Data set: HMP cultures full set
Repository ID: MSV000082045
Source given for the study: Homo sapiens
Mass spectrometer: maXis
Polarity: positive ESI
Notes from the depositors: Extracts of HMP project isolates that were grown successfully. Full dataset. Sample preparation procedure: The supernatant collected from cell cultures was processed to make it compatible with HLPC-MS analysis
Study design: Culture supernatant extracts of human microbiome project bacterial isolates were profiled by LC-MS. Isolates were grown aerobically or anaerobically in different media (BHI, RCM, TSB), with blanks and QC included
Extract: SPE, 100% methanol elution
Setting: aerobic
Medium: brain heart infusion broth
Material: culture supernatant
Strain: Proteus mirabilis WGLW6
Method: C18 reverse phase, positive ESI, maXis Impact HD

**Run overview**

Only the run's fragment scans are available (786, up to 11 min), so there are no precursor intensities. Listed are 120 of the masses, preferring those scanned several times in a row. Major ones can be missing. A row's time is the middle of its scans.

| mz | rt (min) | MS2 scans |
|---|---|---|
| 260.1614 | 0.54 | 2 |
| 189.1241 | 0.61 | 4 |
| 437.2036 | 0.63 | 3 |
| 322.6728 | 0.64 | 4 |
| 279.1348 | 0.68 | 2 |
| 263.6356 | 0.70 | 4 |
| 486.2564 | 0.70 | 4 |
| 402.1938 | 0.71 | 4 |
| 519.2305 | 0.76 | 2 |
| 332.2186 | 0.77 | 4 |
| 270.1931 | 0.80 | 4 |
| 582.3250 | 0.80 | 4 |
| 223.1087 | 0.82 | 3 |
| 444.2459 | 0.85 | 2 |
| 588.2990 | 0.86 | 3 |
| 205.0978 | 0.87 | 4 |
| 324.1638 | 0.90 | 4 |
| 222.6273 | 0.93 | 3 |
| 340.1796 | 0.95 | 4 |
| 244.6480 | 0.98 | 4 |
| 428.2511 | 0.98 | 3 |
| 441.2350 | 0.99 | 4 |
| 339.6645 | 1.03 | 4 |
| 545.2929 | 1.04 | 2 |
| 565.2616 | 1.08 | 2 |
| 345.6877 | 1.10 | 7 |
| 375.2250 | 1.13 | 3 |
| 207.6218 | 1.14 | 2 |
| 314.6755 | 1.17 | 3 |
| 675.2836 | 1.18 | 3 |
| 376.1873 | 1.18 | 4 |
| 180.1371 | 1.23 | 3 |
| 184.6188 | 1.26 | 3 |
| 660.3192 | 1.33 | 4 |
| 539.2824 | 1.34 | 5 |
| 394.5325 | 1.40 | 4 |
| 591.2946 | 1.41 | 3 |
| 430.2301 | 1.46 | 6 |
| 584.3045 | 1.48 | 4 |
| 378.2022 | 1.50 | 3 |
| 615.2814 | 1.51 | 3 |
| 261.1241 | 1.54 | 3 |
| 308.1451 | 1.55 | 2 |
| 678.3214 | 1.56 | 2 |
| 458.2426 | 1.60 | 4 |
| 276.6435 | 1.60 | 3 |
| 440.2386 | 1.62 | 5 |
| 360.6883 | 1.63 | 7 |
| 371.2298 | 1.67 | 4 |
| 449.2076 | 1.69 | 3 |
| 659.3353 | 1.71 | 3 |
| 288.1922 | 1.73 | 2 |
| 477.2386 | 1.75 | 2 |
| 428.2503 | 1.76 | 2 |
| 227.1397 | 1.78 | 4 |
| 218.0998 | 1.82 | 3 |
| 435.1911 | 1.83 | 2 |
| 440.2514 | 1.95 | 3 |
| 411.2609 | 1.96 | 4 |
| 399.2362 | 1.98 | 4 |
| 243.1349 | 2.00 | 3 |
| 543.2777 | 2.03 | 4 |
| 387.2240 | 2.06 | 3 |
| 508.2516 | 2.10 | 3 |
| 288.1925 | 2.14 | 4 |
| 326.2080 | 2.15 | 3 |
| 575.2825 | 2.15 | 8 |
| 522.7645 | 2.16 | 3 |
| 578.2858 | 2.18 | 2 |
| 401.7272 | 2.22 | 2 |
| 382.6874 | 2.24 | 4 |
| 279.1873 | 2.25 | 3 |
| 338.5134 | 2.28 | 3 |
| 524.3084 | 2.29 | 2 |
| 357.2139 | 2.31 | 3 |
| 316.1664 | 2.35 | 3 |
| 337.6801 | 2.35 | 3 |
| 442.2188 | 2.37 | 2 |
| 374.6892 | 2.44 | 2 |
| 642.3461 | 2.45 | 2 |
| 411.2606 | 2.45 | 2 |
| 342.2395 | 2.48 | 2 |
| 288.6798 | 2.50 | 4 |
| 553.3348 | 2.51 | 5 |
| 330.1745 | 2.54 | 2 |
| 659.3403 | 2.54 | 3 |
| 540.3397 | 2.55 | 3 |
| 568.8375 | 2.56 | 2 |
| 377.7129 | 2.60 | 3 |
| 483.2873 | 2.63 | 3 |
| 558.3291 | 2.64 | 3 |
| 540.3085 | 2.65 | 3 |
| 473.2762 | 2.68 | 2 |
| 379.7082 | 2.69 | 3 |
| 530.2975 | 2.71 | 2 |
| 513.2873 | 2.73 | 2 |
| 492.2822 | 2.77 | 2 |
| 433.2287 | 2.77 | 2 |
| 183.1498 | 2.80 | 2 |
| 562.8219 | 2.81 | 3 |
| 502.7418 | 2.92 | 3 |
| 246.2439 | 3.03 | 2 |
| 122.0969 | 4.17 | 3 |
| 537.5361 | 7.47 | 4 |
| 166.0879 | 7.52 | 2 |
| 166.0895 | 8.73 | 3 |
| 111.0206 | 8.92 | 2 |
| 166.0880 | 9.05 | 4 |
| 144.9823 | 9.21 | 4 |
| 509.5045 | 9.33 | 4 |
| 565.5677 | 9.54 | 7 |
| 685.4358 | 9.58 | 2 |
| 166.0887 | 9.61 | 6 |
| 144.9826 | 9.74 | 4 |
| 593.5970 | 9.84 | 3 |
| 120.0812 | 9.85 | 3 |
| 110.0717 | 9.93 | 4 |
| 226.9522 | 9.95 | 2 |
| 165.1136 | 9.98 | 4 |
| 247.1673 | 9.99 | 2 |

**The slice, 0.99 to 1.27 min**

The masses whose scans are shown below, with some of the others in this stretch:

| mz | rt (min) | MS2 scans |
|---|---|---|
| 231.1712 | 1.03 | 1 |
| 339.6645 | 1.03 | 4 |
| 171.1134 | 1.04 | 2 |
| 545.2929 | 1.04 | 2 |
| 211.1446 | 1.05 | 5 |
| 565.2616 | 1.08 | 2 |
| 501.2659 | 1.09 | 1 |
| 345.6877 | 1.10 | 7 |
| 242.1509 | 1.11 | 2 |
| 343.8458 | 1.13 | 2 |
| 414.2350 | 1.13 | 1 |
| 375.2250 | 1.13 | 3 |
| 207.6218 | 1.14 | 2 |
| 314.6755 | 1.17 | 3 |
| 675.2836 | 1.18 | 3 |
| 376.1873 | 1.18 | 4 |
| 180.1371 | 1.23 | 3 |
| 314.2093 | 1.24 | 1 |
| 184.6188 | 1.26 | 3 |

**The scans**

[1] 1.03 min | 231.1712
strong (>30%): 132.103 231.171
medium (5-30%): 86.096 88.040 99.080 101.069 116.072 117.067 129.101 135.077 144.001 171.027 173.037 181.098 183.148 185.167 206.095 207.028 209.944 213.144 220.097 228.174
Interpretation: Best ion formula, uncertain: C11H23N2O3+.

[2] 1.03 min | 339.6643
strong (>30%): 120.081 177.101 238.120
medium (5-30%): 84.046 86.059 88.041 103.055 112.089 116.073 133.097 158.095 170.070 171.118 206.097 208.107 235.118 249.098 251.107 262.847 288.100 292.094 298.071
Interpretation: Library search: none. No formula scored well. Fragments with one fitting formula: 120.081 C8H10N+, 103.055 C8H7+, 86.059 C4H8NO+.

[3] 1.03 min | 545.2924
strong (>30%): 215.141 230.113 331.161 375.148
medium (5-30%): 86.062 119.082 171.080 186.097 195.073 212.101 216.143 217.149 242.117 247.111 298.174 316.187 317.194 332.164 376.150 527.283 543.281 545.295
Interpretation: C23H41N6O9+; most likely C23H40N6O9 as [M+H]+. No structure assigned. (p = 0.79).
Fragment ions:
  545.295 precursor
  527.283 C23H39N6O8+
  375.148 C14H23N4O8+
  331.161 C13H23N4O6+
  316.187 C14H26N3O5+
  298.174 C14H24N3O4+
  247.111 C18H15O+
  242.117 C15H16NO2+
  230.113 C9H16N3O4+
  186.097 C6H12N5O2+
  171.080 C12H11O+
  119.082 C4H11N2O2+

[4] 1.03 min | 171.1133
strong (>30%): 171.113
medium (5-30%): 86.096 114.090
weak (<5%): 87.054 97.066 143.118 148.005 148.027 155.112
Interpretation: C8H15N2O2+; most likely C8H14N2O2 as [M+H]+. No structure assigned. (p = 0.78).
Fragment ions:
  171.113 precursor
  143.118 C7H15N2O+
  114.090 C6H12NO+
  86.096 C5H12N+
Possible structures for C8H14N2O2 [M+H]+ (probability):
  5-butyl-3-methylimidazolidine-2,4-dione, CCCCC1NC(=O)N(C)C1=O (0.23)
  3-methyl-5-(2-methylpropyl)imidazolidine-2,4-dione, CC(C)CC1NC(=O)N(C)C1=O (0.04)
  5-ethyl-3,5-dimethyl-1,3-diazinane-2,4-dione, CCC1(C)CNC(=O)N(C)C1=O (0.04)
  other (0.69)

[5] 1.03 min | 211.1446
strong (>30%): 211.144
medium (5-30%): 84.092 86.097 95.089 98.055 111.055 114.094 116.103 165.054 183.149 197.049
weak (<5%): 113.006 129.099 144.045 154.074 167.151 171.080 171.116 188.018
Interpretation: The ion is C11H19N2O2+.

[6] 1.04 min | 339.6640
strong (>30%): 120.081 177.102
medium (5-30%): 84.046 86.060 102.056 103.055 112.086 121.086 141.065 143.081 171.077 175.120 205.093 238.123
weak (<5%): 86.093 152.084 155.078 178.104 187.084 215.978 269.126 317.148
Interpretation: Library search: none. No formula scored well. Fragments with one fitting formula: 120.081 C8H10N+, 103.055 C8H7+, 102.056 C4H8NO2+, 86.060 C4H8NO+.

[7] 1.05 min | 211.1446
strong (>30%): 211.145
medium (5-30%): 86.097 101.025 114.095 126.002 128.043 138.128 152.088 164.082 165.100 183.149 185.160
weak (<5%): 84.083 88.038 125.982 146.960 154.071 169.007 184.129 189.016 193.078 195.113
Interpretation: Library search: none. Candidate ion formulas, none certain: C11H19N2O2+ 0.31. Losses from the precursor: CO to 183.149. Fragments with one fitting formula: 138.128 C9H16N+, 88.038 C3H6NO2+, 86.097 C5H12N+.

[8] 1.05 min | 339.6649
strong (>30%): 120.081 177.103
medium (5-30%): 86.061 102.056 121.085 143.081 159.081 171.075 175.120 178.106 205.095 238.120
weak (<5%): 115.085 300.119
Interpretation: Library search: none. No formula scored well. Fragments with one fitting formula: 120.081 C8H10N+, 86.061 C4H8NO+.

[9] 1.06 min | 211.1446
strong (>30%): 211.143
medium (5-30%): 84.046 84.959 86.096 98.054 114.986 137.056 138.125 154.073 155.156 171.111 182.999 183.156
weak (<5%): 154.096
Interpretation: The ion is C11H19N2O2+. This scan alone may not settle the call.

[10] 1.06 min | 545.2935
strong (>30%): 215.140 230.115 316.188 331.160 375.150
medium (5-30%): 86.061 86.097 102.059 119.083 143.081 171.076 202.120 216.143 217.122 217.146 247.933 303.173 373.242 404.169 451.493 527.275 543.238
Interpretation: C23H41N6O9+; most likely C23H40N6O9 as [M+H]+. No structure assigned. (p = 0.78).
Fragment ions:
  375.150 C14H23N4O8+
  373.242 C17H33N4O5+
  331.160 C13H23N4O6+
  217.122 C14H17O2+
  215.140 C13H17N3+•
  171.076 C7H11N2O3+
  143.081 C6H11N2O2+
  86.097 C5H12N+

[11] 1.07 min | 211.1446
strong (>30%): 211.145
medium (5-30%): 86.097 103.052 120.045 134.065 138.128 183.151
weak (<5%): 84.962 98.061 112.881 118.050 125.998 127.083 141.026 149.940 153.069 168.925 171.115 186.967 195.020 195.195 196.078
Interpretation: C11H19N2O2+; most likely C11H18N2O2 as [M+H]+. No structure assigned.

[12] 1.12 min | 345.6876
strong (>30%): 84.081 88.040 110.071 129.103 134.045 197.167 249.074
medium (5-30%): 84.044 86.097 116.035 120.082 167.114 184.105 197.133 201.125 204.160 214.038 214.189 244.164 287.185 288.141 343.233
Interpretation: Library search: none. No formula scored well. Fragments with one fitting formula: 129.103 C6H13N2O+, 88.040 C3H6NO2+, 84.081 C5H10N+, 84.044 C4H6NO+.

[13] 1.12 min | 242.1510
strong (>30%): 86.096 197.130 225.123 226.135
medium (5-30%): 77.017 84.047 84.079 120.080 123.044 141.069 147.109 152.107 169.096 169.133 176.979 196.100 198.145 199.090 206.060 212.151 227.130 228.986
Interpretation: C11H20N3O3+; most likely C11H19N3O3 as [M+H]+. No structure assigned. This scan alone may not settle the call. (p = 0.78).
Fragment ions:
  225.123 C11H17N2O3+
  169.133 C9H17N2O+
  169.096 C8H13N2O2+
  152.107 C9H14NO+
  123.044 C7H7O2+
  120.080 C8H10N+
  86.096 C5H12N+
  84.079 C5H10N+
Possible structures for C11H19N3O3 [M+H]+ (probability):
  CCC(C)C(NC(=O)C1CCC(=O)N1)C(N)=O (in silico) (0.08)
  CC(C)CC(NC(=O)C1CCC(=O)N1)C(N)=O (0.06)
  CC(C)CC1NC(=O)C(CCC(N)=O)NC1=O (0.04)
  CCCCC(NC(=O)C1CCC(=O)N1)C(N)=O (0.03)
  other (0.79)

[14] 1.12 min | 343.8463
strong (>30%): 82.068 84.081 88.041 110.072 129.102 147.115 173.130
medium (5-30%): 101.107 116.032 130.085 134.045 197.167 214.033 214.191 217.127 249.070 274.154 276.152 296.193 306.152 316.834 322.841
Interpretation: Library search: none. No formula scored well. Losses from the precursor: HCN to 316.834. Fragments with one fitting formula: 101.107 C5H13N2+, 84.081 C5H10N+.

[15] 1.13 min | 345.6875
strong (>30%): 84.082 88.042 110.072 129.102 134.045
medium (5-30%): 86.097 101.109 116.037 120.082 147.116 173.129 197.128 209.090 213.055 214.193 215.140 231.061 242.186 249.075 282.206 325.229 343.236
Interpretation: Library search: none. No formula scored well. Fragments with one fitting formula: 86.097 C5H12N+, 84.082 C5H10N+.

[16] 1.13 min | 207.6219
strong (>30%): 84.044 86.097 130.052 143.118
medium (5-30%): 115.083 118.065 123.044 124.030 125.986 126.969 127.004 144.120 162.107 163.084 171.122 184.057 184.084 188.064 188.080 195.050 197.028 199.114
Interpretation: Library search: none. No formula scored well.

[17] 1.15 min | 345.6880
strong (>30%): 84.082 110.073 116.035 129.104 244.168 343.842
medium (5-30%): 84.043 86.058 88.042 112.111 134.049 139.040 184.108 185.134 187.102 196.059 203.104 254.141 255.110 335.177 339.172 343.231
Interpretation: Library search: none. No formula scored well. Fragments with one fitting formula: 112.111 C7H14N+.

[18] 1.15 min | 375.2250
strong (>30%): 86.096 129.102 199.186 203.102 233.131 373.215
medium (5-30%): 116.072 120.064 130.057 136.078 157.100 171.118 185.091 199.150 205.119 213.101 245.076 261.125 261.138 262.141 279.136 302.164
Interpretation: The ion is C16H31N4O6+. This scan alone may not settle the call.

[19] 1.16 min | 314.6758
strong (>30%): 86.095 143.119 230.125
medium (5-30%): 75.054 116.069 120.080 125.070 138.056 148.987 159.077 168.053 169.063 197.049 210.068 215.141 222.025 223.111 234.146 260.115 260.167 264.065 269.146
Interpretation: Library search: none. No formula scored well.

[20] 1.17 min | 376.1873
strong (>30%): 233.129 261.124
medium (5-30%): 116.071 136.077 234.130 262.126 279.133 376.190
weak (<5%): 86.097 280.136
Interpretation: [M+H]+ of C19H25N3O5; probably Pro-Tyr-Pro, O=C(NC(Cc1ccc(O)cc1)C(=O)N1CCCC1C(=O)O)C1CCCN1 or a near isomer. (p = 0.74).
Fragment ions:
  279.133 C14H19N2O4+
  261.124 C14H17N2O3+
  233.129 C13H17N2O2+
  116.071 C5H10NO2+
  86.097 C5H12N+

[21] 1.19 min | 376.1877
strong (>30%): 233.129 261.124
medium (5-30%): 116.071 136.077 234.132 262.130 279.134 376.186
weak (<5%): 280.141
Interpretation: [M+H]+ of C19H25N3O5; probably Pro-Tyr-Pro, O=C(NC(Cc1ccc(O)cc1)C(=O)N1CCCC1C(=O)O)C1CCCN1 or a near isomer. (p = 0.74).
Fragment ions:
  376.186 precursor
  279.134 C14H19N2O4+
  261.124 C14H17N2O3+
  233.129 C13H17N2O2+
  116.071 C5H10NO2+

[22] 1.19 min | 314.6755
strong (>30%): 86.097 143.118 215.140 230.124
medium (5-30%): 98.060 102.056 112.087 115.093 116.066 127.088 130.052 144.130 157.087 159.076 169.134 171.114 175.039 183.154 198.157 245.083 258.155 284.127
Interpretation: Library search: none. No formula scored well. Fragments with one fitting formula: 102.056 C4H8NO2+, 86.097 C5H12N+.

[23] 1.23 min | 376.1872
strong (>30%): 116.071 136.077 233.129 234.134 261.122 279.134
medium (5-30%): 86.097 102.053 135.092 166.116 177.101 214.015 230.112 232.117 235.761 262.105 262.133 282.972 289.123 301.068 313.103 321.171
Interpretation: Tentatively Pro-Tyr-Pro, O=C(NC(Cc1ccc(O)cc1)C(=O)N1CCCC1C(=O)O)C1CCCN1 or a related isomer (C19H25N3O5, [M+H]+). (p = 0.68).
Fragment ions:
  321.171 C18H25O5+
  279.134 C14H19N2O4+
  262.133 C17H16N3+
  262.105 C14H16NO4+
  261.122 C14H17N2O3+
  233.129 C13H17N2O2+
  232.117 C10H18NO5+
  230.112 C9H16N3O4+
  177.101 C10H13N2O+
  135.092 C8H11N2+
  116.071 C5H10NO2+
  102.053 C4H8NO2+
  86.097 C5H12N+

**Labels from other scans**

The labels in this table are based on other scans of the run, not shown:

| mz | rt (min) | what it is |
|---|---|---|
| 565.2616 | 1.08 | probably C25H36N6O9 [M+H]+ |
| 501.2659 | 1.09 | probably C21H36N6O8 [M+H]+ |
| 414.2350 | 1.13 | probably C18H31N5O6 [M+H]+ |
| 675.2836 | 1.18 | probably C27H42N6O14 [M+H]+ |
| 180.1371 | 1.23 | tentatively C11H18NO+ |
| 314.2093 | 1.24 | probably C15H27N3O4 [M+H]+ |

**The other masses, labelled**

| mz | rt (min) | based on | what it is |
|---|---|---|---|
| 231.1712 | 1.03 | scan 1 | tentatively C11H23N2O3+ |
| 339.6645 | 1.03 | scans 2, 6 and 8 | not assigned |
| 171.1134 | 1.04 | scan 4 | probably C8H14N2O2 [M+H]+ |
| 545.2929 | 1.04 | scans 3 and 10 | probably C23H40N6O9 [M+H]+ |
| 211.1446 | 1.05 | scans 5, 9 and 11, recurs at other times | probably C11H18N2O2 [M+H]+ (perhaps background, or a peak's tail) |
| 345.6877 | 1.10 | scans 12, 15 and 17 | not assigned |
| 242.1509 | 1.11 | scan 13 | probably C11H19N3O3 [M+H]+ |
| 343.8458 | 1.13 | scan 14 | not assigned |
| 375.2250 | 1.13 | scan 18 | probably C16H31N4O6+ |
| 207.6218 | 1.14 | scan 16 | not assigned |
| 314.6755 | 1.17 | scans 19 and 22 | not assigned |
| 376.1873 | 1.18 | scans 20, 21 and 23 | likely Pro-Tyr-Pro or an isomer, C19H25N3O5 [M+H]+ |
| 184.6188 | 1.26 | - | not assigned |